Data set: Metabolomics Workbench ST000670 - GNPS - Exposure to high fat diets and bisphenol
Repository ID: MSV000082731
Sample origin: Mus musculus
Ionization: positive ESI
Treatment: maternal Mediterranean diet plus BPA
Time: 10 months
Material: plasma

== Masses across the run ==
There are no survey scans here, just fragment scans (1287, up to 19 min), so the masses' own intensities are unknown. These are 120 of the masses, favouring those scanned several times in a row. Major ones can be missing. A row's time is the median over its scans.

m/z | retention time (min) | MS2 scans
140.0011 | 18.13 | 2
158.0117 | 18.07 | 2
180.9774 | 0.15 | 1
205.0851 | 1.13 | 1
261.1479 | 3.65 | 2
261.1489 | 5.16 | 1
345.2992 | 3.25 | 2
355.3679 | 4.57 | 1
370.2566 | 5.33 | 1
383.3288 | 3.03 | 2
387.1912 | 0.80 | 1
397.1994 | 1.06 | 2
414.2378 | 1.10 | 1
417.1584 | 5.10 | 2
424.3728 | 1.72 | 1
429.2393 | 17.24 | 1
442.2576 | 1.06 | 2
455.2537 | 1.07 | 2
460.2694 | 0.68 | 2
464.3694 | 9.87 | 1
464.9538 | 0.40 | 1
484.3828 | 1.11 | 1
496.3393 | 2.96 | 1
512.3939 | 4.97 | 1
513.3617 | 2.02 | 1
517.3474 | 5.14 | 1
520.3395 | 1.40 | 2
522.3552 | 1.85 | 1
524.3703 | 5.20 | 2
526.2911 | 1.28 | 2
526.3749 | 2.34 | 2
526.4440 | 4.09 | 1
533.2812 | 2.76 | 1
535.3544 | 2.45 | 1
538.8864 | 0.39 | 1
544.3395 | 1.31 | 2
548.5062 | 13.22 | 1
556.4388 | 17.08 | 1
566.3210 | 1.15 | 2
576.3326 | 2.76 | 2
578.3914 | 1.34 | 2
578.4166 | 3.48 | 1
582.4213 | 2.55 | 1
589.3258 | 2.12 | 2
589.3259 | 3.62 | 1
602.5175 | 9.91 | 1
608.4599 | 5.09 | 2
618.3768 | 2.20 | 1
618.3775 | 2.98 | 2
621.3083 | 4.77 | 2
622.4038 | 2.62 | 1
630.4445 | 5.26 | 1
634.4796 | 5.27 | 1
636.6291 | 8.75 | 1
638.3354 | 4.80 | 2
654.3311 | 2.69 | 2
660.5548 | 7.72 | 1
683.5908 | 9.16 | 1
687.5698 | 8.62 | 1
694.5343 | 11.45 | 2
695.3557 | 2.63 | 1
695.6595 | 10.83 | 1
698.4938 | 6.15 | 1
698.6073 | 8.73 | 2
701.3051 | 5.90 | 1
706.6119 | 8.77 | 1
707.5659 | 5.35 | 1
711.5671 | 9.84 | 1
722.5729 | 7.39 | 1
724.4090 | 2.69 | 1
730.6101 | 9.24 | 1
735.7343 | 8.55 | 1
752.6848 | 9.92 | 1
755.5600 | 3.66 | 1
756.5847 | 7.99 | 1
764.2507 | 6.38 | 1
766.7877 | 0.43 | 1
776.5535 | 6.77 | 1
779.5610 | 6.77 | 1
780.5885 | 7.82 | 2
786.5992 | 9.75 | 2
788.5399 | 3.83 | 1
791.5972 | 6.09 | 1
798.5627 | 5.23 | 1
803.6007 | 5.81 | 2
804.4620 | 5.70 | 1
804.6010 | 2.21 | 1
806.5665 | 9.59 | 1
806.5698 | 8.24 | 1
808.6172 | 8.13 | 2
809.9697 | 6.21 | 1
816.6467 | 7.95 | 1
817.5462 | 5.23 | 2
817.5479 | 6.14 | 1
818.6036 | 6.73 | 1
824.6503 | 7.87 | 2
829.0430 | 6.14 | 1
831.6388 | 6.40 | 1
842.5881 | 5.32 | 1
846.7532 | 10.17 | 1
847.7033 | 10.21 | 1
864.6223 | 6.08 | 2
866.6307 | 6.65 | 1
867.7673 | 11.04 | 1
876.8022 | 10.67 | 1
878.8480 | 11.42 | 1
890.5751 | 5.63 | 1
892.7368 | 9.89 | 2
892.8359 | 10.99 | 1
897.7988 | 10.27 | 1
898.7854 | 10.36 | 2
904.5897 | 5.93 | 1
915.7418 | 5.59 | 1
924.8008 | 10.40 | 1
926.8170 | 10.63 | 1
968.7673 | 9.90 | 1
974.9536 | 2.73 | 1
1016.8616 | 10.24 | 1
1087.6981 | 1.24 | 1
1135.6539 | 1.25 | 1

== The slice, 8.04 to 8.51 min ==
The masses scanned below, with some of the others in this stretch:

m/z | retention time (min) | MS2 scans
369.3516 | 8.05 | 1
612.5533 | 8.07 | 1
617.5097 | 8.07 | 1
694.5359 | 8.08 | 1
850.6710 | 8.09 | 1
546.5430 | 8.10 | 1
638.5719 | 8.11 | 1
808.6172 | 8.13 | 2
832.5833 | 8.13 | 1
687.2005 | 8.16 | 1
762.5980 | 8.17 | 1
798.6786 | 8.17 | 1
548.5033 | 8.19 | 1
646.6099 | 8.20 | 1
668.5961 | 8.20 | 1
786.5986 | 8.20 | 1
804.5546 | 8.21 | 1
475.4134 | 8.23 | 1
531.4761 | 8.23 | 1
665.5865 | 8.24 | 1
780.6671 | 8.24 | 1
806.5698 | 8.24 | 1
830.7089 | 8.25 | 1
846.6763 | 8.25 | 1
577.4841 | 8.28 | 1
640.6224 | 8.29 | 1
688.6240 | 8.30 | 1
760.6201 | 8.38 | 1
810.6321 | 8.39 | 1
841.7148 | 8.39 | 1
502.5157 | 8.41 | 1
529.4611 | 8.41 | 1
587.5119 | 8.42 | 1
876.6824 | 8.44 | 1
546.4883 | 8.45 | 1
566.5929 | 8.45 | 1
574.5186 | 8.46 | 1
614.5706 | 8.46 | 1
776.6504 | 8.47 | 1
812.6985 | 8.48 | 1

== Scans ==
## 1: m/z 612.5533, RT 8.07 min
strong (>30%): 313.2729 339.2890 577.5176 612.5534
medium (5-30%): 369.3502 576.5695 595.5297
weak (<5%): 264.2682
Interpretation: The fragments point to diacylglycerol: DG 16:0_18:1, C37H70O5, [M+NH4]+.
Annotated peaks: m/z 264.2682 C18H34N+ | m/z 313.2729 C19H37O3+ | m/z 339.2890 C21H39O3+ | m/z 577.5176 C37H69O4+ | m/z 595.5297 C37H71O5+ | m/z 612.5534 precursor

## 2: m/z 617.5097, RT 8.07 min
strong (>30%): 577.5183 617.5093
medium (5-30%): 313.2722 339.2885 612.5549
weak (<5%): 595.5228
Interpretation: Elutes with scan 1, and together they fit one molecule, C37H70O5, as [M+NH4]+ there and [M+Na]+ here. That would make the ion C37H70NaO5+.
Annotated peaks: m/z 313.2722 C19H37O3+ | m/z 617.5093 precursor

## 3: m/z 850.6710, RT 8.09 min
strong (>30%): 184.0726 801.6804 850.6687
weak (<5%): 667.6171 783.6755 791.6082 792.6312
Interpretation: Lipid: PC O-42:5 (C50H92NO7P, [M+H]+). Sum composition; the individual chains are not resolved.
Annotated peaks: m/z 184.0726 C5H15NO4P+ | m/z 792.6312 C47H87NO6P+ | m/z 850.6687 precursor

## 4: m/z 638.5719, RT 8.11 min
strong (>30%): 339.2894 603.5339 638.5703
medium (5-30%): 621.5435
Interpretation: DG 18:1_18:1, C39H72O5, [M+NH4]+; diacylglycerol by its class-specific fragments.
Annotated peaks: m/z 339.2894 C21H39O3+ | m/z 603.5339 C39H71O4+ | m/z 621.5435 C39H73O5+ | m/z 638.5703 precursor

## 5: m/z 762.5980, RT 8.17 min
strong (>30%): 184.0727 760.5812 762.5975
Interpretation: [M+H]+ of PC 34:0, C42H84NO8P (rule-based lipid annotation).
Annotated peaks: m/z 184.0727 C5H15NO4P+ | m/z 762.5975 precursor

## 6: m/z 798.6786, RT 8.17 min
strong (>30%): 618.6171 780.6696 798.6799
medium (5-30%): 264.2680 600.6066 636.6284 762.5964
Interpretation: Ion formula C47H92NO8+; adduct and structure open. (p = 1.00).
Annotated peaks: m/z 264.2680 C18H34N+ | m/z 600.6066 C41H78NO+ | m/z 618.6171 C41H80NO2+ | m/z 636.6284 C41H82NO3+ | m/z 780.6696 C47H90NO7+ | m/z 798.6799 precursor

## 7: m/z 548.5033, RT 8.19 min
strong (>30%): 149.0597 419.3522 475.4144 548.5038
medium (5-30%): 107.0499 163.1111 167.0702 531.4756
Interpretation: Ion formula C35H66NO3+; adduct and structure open. (p = 1.00).
Annotated peaks: m/z 107.0499 C7H7O+ | m/z 149.0597 C9H9O2+ | m/z 163.1111 C11H15O+ | m/z 167.0702 C9H11O3+ | m/z 419.3522 C27H47O3+ | m/z 475.4144 C31H55O3+ | m/z 531.4756 C35H63O3+ | m/z 548.5038 precursor

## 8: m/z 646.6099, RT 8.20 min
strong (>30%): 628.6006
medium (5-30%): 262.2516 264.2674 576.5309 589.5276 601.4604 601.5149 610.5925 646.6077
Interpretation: Ion formula C42H80NO3+; adduct and structure open. (p = 0.99).
Annotated peaks: m/z 262.2516 C18H32N+ | m/z 264.2674 C18H34N+ | m/z 576.5309 C37H70NO3+ | m/z 610.5925 C42H76NO+ | m/z 628.6006 C42H78NO2+ | m/z 646.6077 precursor

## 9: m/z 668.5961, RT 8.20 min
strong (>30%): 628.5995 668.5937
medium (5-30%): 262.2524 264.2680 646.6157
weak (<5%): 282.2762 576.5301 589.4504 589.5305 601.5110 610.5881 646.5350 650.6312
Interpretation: Likely formula C42H79NO3 ([M+Na]+, ion C42H79NNaO3+). (p = 0.95). Likely class: Sphingolipids.
Annotated peaks: m/z 262.2524 C18H32N+ | m/z 264.2680 C18H34N+ | m/z 668.5937 precursor

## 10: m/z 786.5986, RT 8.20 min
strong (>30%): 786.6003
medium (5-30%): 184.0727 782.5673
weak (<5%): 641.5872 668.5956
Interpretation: Level 3: PC 36:2 | C44H84NO8P | [M+H]+.
Annotated peaks: m/z 184.0727 C5H15NO4P+ | m/z 641.5872 C43H77O3+ | m/z 786.6003 precursor

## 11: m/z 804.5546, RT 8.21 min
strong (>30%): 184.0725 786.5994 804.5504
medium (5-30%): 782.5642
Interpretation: Best ion formula, uncertain: C44H80NNaO8P+.

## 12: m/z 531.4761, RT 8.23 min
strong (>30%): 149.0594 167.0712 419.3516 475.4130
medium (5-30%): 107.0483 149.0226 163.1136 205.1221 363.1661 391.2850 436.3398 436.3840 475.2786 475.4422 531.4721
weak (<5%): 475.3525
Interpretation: [M+H]+ of C35H62O3; probably Irganox 1076, CCCCCCCCCCCCCCCCCCOC(=O)CCc1cc(C(C)(C)C)c(O)c(C(C)(C)C)c1 or a near isomer. (p = 0.74). Likely class: Fatty Acyls.
Annotated peaks: m/z 107.0483 C7H7O+ | m/z 149.0594 C9H9O2+ | m/z 167.0712 C9H11O3+ | m/z 205.1221 C13H17O2+ | m/z 419.3516 C27H47O3+ | m/z 475.4130 C31H55O3+ | m/z 531.4721 precursor

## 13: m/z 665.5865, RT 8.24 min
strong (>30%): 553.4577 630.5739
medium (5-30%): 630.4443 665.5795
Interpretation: Ranked ion formulas (unconfirmed): C45H77O3+ 0.59. If right, neutral C45H76O3, [M+H]+.

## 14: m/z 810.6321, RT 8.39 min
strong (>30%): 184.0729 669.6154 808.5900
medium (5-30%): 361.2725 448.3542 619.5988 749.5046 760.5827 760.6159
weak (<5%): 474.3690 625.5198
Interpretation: Ion formula C47H89NO7P+; adduct and structure open. (p = 0.94).
Annotated peaks: m/z 184.0729 C5H15NO4P+ | m/z 361.2725 C23H37O3+ | m/z 448.3542 C24H51NO4P+ | m/z 474.3690 C26H53NO4P+ | m/z 619.5988 C41H79O3+ | m/z 669.6154 C45H81O3+ | m/z 760.6159 C43H87NO7P+

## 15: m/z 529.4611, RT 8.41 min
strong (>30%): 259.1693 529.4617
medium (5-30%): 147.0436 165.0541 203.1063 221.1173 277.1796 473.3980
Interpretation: [M+H]+ of C35H60O3; a weak lead is CCCCCCCCCCCCCCCCCCOC(=O)C=Cc1cc(C(C)(C)C)c(O)c(C(C)(C)C)c1 or something close to it. (p = 0.69). Likely class: Fatty Acyls.
Annotated peaks: m/z 147.0436 C9H7O2+ | m/z 165.0541 C9H9O3+ | m/z 203.1063 C13H15O2+ | m/z 221.1173 C13H17O3+ | m/z 259.1693 C17H23O2+ | m/z 277.1796 C17H25O3+ | m/z 473.3980 C31H53O3+ | m/z 529.4617 precursor

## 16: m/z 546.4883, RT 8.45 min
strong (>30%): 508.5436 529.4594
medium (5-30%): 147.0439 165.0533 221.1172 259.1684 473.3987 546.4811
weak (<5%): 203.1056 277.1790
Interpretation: Elutes with scan 15, and together they fit one molecule, C35H60O3, as [M+H]+ there and [M+NH4]+ here. [M+NH4]+ of C35H60O3; a weak lead is CCCCCCCCCCCCCCCCCCOC(=O)C=Cc1cc(C(C)(C)C)c(O)c(C(C)(C)C)c1 or something close to it. (p = 0.57).
Annotated peaks: m/z 147.0439 C9H7O2+ | m/z 165.0533 C9H9O3+ | m/z 203.1056 C13H15O2+ | m/z 221.1172 C13H17O3+ | m/z 259.1684 C17H23O2+ | m/z 277.1790 C17H25O3+ | m/z 473.3987 C31H53O3+ | m/z 529.4594 C35H61O3+ | m/z 546.4811 precursor

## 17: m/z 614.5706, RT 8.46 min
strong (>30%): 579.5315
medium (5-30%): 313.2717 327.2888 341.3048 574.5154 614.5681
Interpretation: [M+NH4]+ of DG 34:0, C37H72O5 (rule-based lipid annotation). Only the total of carbons and double bonds is known.
Annotated peaks: m/z 313.2717 C19H37O3+ | m/z 327.2888 C20H39O3+ | m/z 341.3048 C21H41O3+ | m/z 579.5315 C37H71O4+ | m/z 614.5681 precursor

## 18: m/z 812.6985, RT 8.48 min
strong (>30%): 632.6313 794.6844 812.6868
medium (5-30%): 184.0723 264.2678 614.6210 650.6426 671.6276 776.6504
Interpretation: Likely formula C48H93NO8 ([M+H]+, ion C48H94NO8+). (p = 0.99).
Annotated peaks: m/z 264.2678 C18H34N+ | m/z 614.6210 C42H80NO+ | m/z 632.6313 C42H82NO2+ | m/z 650.6426 C42H84NO3+ | m/z 776.6504 C48H88O7+• | m/z 794.6844 C48H92NO7+ | m/z 812.6868 precursor

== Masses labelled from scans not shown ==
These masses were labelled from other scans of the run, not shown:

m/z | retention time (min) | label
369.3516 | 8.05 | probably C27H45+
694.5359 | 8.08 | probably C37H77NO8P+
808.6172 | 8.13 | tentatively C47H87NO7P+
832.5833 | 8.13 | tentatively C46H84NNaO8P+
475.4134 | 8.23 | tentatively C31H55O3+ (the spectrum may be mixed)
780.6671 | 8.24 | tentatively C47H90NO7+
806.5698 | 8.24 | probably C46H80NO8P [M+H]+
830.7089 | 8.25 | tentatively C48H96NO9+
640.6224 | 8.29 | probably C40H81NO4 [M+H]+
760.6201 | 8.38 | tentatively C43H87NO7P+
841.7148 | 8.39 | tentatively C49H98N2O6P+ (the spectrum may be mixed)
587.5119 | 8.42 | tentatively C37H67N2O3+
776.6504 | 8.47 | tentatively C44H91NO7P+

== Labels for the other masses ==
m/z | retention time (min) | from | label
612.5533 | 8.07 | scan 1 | DG 16:0_18:1, C37H70O5 [M+NH4]+
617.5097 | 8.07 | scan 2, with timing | probably [M+Na]+ of the molecule that gives 612.5533 (DG 16:0_18:1)
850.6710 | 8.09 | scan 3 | PC O-42:5, C50H92NO7P [M+H]+
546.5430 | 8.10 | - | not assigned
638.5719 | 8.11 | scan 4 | DG 18:1_18:1, C39H72O5 [M+NH4]+
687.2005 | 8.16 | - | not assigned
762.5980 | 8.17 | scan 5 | PC 34:0, C42H84NO8P [M+H]+
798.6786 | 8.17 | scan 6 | C47H92NO8+
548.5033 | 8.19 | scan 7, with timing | probably [M+NH4]+ of the molecule that gives 531.4761 (likely Irganox 1076 or an isomer), usually a lab contaminant
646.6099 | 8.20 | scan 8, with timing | probably [M+H]+ of the molecule that gives 668.5961 (C42H79NO3)
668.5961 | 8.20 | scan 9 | probably C42H79NO3 [M+Na]+
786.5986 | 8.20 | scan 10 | PC 36:2, C44H84NO8P [M+H]+
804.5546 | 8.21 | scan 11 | tentatively C44H80NNaO8P+
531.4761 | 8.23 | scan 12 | likely Irganox 1076 or an isomer, C35H62O3 [M+H]+, usually a lab contaminant
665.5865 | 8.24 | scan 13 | not assigned
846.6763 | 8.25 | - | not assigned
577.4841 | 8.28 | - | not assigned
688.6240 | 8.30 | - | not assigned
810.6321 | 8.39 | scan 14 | C47H89NO7P+
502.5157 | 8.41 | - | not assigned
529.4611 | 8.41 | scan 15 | tentatively CCCCCCCCCCCCCCCCCCOC(=O)C=Cc1cc(C(C)(C)C)c(O)c(C(C)(C)C)c1 or an isomer, C35H60O3 [M+H]+, usually a lab contaminant
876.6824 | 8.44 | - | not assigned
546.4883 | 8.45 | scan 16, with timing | probably [M+NH4]+ of the molecule that gives 529.4611 (C35H60O3), usually a lab contaminant
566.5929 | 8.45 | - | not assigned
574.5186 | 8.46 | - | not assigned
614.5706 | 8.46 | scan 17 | DG 34:0, C37H72O5 [M+NH4]+
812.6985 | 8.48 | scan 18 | probably C48H93NO8 [M+H]+

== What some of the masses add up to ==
- At 8.07 min, 2 masses probably come from one molecule, DG 16:0_18:1 (C37H70O5): 612.5533 [M+NH4]+ and 617.5097 [M+Na]+.
- At 8.20 min, 2 masses probably come from one molecule, C42H79NO3: 668.5961 [M+Na]+ and 646.6099 [M+H]+.
- At 8.23 min, 2 masses probably come from one molecule, likely Irganox 1076 or an isomer (C35H62O3), usually a lab contaminant: 531.4761 [M+H]+ and 548.5033 [M+NH4]+.
- At 8.41 min, 2 masses probably come from one molecule, tentatively CCCCCCCCCCCCCCCCCCOC(=O)C=Cc1cc(C(C)(C)C)c(O)c(C(C)(C)C)c1 or an isomer (C35H60O3), usually a lab contaminant: 529.4611 [M+H]+ and 546.4883 [M+NH4]+.